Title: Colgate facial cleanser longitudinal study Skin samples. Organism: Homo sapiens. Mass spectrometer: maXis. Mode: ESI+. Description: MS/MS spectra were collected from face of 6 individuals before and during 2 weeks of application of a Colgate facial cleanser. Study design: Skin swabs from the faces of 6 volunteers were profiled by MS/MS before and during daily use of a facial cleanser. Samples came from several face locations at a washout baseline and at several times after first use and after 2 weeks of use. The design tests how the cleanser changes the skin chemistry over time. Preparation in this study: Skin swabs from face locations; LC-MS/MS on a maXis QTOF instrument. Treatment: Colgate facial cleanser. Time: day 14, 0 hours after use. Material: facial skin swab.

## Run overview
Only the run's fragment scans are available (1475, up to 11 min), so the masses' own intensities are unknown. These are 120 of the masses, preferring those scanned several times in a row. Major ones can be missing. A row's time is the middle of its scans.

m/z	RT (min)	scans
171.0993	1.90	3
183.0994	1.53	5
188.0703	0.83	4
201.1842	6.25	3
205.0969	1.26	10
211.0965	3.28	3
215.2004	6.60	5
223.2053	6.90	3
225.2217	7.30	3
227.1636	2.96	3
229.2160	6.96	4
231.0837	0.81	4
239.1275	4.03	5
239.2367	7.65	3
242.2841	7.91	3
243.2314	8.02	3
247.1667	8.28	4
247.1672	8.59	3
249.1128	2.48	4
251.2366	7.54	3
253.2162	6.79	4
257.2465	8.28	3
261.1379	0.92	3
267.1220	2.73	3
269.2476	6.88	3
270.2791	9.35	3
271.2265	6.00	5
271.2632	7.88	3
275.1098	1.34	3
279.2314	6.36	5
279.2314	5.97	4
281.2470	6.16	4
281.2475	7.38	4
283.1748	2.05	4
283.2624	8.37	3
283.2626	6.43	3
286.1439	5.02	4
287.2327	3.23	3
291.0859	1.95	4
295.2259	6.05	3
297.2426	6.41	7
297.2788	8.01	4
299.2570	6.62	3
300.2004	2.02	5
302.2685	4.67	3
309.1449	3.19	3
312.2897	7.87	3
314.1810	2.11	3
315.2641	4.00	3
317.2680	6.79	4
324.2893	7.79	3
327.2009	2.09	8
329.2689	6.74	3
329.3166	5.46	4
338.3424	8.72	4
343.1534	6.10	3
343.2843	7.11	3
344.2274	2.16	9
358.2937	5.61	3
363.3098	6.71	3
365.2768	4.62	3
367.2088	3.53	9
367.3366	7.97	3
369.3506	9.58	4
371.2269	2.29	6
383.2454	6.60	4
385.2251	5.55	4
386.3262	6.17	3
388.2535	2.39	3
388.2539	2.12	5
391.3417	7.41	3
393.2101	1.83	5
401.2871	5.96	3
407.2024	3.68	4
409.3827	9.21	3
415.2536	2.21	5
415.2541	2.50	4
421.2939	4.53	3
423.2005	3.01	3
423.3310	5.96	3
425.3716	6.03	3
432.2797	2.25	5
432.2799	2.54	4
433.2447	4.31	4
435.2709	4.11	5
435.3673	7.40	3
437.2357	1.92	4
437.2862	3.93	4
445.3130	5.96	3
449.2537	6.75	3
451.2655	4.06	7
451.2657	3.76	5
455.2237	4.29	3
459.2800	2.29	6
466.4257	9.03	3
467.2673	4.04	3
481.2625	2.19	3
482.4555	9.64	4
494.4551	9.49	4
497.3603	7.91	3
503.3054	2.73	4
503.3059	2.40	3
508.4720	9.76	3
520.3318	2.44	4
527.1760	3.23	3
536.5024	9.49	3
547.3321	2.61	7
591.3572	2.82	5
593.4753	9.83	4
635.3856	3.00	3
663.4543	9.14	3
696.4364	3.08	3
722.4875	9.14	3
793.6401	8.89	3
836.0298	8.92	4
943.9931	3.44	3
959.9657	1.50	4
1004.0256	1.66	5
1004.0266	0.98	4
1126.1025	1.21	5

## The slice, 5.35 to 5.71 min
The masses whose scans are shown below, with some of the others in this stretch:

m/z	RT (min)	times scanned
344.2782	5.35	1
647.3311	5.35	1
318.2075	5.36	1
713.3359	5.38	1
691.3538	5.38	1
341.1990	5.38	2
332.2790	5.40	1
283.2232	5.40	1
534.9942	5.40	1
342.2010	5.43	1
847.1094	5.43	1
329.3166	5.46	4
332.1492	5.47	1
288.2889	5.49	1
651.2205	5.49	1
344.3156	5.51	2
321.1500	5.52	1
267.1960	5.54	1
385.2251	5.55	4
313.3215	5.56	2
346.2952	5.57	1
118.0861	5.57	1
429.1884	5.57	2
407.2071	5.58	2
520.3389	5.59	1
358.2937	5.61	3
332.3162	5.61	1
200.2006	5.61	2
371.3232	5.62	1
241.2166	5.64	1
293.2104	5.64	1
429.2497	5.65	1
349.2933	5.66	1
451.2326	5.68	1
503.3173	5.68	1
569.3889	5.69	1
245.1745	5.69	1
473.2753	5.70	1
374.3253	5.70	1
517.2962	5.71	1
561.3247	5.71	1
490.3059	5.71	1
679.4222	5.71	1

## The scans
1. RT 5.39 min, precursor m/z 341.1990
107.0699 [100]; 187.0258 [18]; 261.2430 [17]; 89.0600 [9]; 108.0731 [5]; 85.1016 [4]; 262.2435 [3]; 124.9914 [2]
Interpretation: [M+H]+ of C15H32O6S; a weak lead is 2-(2-undecoxyethoxy)ethyl hydrogen sulfate, CCCCCCCCCCCOCCOCCOS(=O)(=O)O or something close to it.
Peak assignments: 85.1016 C6H13+; 89.0600 C4H9O2+; 107.0699 C4H11O3+; 187.0258 C4H11O6S+; 261.2430 C15H33O3+

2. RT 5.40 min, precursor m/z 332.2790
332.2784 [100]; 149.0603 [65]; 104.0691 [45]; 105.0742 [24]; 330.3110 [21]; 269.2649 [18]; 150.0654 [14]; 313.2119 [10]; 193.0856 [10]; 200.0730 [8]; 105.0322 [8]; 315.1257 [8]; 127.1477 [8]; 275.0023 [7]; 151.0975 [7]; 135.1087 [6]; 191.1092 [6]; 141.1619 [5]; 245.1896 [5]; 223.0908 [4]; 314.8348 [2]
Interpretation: Ion formula C18H38NO4+; adduct and structure open. A better scan would help confirm this.

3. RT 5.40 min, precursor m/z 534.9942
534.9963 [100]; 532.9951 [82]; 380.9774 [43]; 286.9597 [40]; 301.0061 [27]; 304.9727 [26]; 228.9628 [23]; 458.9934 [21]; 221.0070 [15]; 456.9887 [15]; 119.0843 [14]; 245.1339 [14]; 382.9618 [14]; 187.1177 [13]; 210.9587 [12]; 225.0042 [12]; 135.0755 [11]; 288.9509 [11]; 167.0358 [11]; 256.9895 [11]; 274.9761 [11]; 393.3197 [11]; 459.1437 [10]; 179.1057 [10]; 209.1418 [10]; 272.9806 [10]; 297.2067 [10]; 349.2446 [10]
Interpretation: Likely inorganic or metal-containing ion. A better scan would help confirm this.

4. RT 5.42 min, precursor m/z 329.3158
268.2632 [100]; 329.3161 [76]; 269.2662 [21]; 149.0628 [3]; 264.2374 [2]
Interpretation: C19H41N2O2+; most likely C19H40N2O2 as [M+H]+. No structure assigned. A better scan would help confirm this.
Peak assignments: 268.2632 C17H34NO+; 329.3161 C19H41N2O2+ precursor
Possible structures for C19H40N2O2 [M+H]+ (probability): N,N-dimethyl-3-(tetradecanoylamino)propan-1-amine oxide, CCCCCCCCCCCCCC(=O)NCCC[N+](C)(C)[O-] (42%); other (58%)

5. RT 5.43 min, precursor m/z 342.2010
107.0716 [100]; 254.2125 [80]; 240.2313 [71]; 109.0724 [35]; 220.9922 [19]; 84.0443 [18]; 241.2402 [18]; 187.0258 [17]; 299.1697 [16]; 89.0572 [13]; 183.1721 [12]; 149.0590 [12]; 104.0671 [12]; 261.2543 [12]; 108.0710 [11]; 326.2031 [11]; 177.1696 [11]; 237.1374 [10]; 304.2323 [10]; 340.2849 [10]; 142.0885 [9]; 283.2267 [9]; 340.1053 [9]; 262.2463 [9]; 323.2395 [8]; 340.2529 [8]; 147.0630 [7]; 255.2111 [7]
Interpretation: Best ion formula, uncertain: C15H33O6S+. What was isolated is the M+1 isotope of that ion.

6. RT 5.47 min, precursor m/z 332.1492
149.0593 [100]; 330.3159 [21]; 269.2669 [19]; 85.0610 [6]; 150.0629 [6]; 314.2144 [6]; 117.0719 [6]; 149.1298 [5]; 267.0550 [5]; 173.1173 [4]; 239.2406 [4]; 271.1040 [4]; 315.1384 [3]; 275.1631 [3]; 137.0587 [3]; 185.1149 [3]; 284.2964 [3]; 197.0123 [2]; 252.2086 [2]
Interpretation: Best ion formula, uncertain: C18H22NO5+.
Peak assignments: 149.0593 C9H9O2+; 173.1173 C9H17O3+

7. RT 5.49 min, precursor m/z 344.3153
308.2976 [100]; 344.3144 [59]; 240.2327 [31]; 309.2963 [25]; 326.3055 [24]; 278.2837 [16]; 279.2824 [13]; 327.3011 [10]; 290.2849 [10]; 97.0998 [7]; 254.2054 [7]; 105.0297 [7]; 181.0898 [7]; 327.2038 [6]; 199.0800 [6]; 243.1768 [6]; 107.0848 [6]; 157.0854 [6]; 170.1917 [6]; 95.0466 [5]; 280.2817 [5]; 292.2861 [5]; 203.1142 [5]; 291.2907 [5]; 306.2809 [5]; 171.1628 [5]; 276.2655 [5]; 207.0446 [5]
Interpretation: Ion formula C20H42NO3+; adduct and structure open. A better scan would help confirm this.

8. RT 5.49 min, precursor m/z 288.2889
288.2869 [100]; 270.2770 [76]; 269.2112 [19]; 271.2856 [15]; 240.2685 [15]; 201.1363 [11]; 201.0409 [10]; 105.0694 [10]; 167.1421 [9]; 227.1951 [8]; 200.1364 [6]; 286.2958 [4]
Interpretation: Ion formula C17H38NO2+; adduct and structure open.
Peak assignments: 240.2685 C16H34N+; 270.2770 C17H36NO+; 288.2869 C17H38NO2+ precursor

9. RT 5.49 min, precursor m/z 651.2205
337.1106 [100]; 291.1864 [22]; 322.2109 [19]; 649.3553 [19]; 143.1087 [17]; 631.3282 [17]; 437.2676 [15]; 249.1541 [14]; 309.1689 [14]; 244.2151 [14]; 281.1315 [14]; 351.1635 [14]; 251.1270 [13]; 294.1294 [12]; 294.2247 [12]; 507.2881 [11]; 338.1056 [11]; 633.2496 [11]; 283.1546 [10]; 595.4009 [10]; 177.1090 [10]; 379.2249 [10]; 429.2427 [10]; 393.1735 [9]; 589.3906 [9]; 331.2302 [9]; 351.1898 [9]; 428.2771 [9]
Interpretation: Best ion formula, uncertain: C36H36NaO10+. A better scan would help confirm this.

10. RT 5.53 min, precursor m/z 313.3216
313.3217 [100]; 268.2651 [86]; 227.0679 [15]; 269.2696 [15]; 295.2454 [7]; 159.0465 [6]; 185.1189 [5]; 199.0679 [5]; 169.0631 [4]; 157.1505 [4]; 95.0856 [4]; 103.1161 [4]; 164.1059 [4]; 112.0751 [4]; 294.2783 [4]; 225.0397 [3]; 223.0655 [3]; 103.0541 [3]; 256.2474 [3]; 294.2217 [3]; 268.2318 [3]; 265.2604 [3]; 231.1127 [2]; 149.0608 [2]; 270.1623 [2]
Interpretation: C19H41N2O+; most likely C19H40N2O as [M+H]+. No structure assigned. A better scan would help confirm this.
Peak assignments: 95.0856 C7H11+; 112.0751 C6H10NO+; 268.2651 C17H34NO+; 313.3217 C19H41N2O+ precursor
Possible structures for C19H40N2O [M+H]+ (probability): N-[3-(dimethylamino)propyl]tetradecanamide, CCCCCCCCCCCCCC(=O)NCCCN(C)C (11%); other (89%)

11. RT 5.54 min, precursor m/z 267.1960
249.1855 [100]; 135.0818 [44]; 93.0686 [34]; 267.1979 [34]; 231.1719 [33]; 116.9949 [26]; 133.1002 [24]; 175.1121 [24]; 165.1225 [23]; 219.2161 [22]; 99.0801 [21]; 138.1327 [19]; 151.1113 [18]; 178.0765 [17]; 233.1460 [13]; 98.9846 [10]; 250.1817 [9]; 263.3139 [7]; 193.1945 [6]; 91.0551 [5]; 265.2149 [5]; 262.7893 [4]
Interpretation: C16H27O3+; most likely C16H26O3 as [M+H]+. No structure assigned.

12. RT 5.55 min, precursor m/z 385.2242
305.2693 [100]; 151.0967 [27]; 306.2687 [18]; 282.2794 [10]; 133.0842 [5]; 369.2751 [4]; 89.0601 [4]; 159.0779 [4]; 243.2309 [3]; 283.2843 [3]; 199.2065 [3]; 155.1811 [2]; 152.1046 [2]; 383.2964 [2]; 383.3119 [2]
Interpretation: [M+H]+ of C17H36O7S; a weak lead is 2-[2-(2-undecoxyethoxy)ethoxy]ethyl hydrogen sulfate, CCCCCCCCCCCOCCOCCOCCOS(=O)(=O)O or something close to it. Class: Organic sulfuric acids and derivatives. A better scan would help confirm this.
Peak assignments: 89.0601 C4H9O2+; 151.0967 C6H15O4+; 305.2693 C17H37O4+

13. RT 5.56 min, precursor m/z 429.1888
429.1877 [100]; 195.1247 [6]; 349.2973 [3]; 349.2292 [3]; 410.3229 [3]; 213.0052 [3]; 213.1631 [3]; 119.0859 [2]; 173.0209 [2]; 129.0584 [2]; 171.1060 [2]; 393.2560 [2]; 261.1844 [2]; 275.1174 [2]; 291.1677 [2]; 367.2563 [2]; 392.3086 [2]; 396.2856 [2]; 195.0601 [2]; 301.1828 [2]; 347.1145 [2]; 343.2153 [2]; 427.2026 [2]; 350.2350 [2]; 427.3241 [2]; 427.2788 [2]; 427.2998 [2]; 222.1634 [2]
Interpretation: Appears at about the same time as scan 12, and together they fit one molecule, C17H36O7S, as [M+H]+ there and [M+2Na-H]+ here. Going by this scan only: Best ion formula, uncertain: C22H30NaO7+. A better scan would help confirm this.

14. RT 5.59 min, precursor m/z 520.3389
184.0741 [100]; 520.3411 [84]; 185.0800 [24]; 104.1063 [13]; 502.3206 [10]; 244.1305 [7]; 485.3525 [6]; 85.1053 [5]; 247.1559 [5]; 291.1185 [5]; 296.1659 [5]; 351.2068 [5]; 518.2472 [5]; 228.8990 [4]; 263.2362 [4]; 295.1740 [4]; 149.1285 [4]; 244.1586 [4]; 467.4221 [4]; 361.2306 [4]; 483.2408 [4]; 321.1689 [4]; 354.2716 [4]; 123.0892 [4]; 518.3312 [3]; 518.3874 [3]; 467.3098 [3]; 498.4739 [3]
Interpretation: Lipid: LPC 18:2 (C26H50NO7P, [M+H]+).
Peak assignments: 104.1063 C5H14NO+; 244.1305 C8H23NO5P+; 263.2362 C18H31O+; 520.3411 C26H51NO7P+ precursor

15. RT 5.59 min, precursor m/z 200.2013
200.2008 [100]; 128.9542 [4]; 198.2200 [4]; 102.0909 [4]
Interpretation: Best ion formula, uncertain: C12H26NO+.

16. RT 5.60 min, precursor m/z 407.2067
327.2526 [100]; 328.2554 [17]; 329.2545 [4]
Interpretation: Appears at about the same time as scan 12, and the two masses fit one molecule, C17H36O7S, as [M+H]+ there and [M+Na]+ here. That would make the ion C17H36NaO7S+.
Peak assignments: 327.2526 C17H36NaO4+
Possible structures for C17H36O7S [M+Na]+ (probability): 2-[2-(2-undecoxyethoxy)ethoxy]ethyl hydrogen sulfate, CCCCCCCCCCCOCCOCCOCCOS(=O)(=O)O (46%); other (54%)

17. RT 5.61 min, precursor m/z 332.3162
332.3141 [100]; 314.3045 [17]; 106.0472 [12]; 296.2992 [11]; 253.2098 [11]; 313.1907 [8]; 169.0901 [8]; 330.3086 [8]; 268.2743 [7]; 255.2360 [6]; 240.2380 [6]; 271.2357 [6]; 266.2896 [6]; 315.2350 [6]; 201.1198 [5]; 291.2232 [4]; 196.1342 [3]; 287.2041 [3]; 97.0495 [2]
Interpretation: Best ion formula, uncertain: C19H42NO3+. A better scan would help confirm this.

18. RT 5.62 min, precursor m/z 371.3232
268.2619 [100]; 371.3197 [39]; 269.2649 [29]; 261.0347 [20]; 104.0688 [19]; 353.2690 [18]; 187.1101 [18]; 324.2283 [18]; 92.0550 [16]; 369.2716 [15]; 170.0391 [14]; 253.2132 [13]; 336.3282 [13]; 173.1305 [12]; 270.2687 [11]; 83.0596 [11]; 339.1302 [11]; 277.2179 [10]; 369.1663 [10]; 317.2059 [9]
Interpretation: Best ion formula, uncertain: C21H43N2O3+. A better scan would help confirm this.

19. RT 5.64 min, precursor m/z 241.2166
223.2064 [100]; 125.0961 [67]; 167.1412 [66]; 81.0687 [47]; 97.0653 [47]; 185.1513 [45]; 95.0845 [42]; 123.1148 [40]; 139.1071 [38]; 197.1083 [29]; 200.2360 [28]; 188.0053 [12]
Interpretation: Tentatively the lipid FA 15:1 (C15H28O2, [M+H]+).
Peak assignments: 81.0687 C6H9+; 95.0845 C7H11+; 97.0653 C6H9O+; 125.0961 C8H13O+; 223.2064 C15H27O+

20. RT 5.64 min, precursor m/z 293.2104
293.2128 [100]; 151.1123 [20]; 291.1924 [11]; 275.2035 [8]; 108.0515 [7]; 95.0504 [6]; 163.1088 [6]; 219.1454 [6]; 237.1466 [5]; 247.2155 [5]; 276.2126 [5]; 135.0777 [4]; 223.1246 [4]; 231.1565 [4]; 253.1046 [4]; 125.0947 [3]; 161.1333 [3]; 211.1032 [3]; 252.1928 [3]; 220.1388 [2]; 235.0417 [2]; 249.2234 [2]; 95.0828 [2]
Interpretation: C18H29O3+; most likely C18H28O3 as [M+H]+. No structure assigned.

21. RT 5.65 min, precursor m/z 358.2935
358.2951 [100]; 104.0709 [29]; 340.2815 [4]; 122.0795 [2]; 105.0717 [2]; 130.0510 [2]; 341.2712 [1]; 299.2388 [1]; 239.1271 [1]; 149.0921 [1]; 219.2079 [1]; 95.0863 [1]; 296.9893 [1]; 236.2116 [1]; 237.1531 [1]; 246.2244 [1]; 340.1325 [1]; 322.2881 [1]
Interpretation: Ion formula C20H40NO4+; adduct and structure open. A better scan would help confirm this.
Peak assignments: 104.0709 C4H10NO2+; 130.0510 C5H8NO3+; 340.2815 C20H38NO3+; 358.2951 C20H40NO4+ precursor

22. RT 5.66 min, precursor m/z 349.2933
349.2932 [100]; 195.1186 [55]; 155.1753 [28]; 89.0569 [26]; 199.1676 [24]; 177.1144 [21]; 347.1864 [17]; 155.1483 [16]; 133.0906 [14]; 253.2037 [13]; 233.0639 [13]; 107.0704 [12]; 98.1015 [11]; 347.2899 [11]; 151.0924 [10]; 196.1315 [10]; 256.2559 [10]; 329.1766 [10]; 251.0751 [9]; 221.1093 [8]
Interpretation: Best ion formula, uncertain: C19H41O5+. A better scan would help confirm this. Much of the strong signal is not assigned to this ion.

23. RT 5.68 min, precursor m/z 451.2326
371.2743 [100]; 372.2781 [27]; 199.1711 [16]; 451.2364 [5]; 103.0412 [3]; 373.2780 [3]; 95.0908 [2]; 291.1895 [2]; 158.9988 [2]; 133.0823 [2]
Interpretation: C19H40NaO8S+; most likely C19H40O8S as [M+Na]+. No structure assigned. Class: Organic sulfuric acids and derivatives. Another ion of the same compound would help confirm this.
Peak assignments: 371.2743 C19H40NaO5+; 451.2364 C19H40NaO8S+ precursor

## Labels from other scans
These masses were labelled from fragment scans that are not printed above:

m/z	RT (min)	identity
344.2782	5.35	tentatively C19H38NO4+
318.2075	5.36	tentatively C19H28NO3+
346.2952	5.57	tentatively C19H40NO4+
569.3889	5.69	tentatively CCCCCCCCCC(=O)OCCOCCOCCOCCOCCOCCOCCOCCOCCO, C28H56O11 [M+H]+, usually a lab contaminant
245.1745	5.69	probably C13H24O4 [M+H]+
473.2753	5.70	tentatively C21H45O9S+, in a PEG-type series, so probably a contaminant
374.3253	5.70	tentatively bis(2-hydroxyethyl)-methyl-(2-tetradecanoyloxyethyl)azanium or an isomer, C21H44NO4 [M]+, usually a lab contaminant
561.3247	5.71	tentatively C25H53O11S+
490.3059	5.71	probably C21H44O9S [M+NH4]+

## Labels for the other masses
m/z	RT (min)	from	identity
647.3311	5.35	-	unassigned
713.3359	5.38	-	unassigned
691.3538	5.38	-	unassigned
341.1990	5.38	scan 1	tentatively 2-(2-undecoxyethoxy)ethyl hydrogen sulfate or an isomer, C15H32O6S [M+H]+, usually a lab contaminant
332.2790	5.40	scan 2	probably C18H38NO4+
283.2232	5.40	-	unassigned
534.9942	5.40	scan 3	probably an inorganic or metal-containing ion
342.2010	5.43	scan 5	perhaps an isotope peak of C15H33O6S+
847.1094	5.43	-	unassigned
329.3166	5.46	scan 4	probably C19H40N2O2 [M+H]+
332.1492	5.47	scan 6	tentatively C18H22NO5+
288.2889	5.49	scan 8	C17H38NO2+
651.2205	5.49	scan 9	tentatively C36H36NaO10+
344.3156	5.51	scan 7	probably C20H42NO3+
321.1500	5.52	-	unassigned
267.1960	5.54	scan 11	probably C16H26O3 [M+H]+
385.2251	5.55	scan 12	tentatively 2-[2-(2-undecoxyethoxy)ethoxy]ethyl hydrogen sulfate or an isomer, C17H36O7S [M+H]+, usually a lab contaminant
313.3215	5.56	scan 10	probably C19H40N2O [M+H]+
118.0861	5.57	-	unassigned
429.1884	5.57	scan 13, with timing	tentatively C22H30NaO7+, though it may just be [M+2Na-H]+ of the molecule that gives 385.2251 (C17H36O7S), usually a lab contaminant
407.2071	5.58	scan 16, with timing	probably [M+Na]+ of the molecule that gives 385.2251 (C17H36O7S), usually a lab contaminant
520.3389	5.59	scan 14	LPC 18:2, C26H50NO7P [M+H]+
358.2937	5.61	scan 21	probably C20H40NO4+
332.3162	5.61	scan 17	tentatively C19H42NO3+
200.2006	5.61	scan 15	tentatively C12H26NO+
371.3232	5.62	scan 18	tentatively C21H43N2O3+
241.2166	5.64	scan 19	tentatively FA 15:1, C15H28O2 [M+H]+
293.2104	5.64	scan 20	probably C18H28O3 [M+H]+
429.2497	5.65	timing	probably [M+H]+ of the molecule that gives 451.2326 (C19H40O8S)
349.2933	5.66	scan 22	tentatively C19H41O5+ (the spectrum may be mixed)
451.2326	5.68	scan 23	probably C19H40O8S [M+Na]+
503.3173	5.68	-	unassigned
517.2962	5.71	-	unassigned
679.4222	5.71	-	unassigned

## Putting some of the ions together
- At 5.55 min, 2 masses probably come from one molecule, tentatively 2-[2-(2-undecoxyethoxy)ethoxy]ethyl hydrogen sulfate or an isomer (C17H36O7S), usually a lab contaminant: 385.2251 [M+H]+ and 407.2071 [M+Na]+.
- At 5.68 min, 2 masses probably come from one molecule, C19H40O8S: 451.2326 [M+Na]+ and 429.2497 [M+H]+.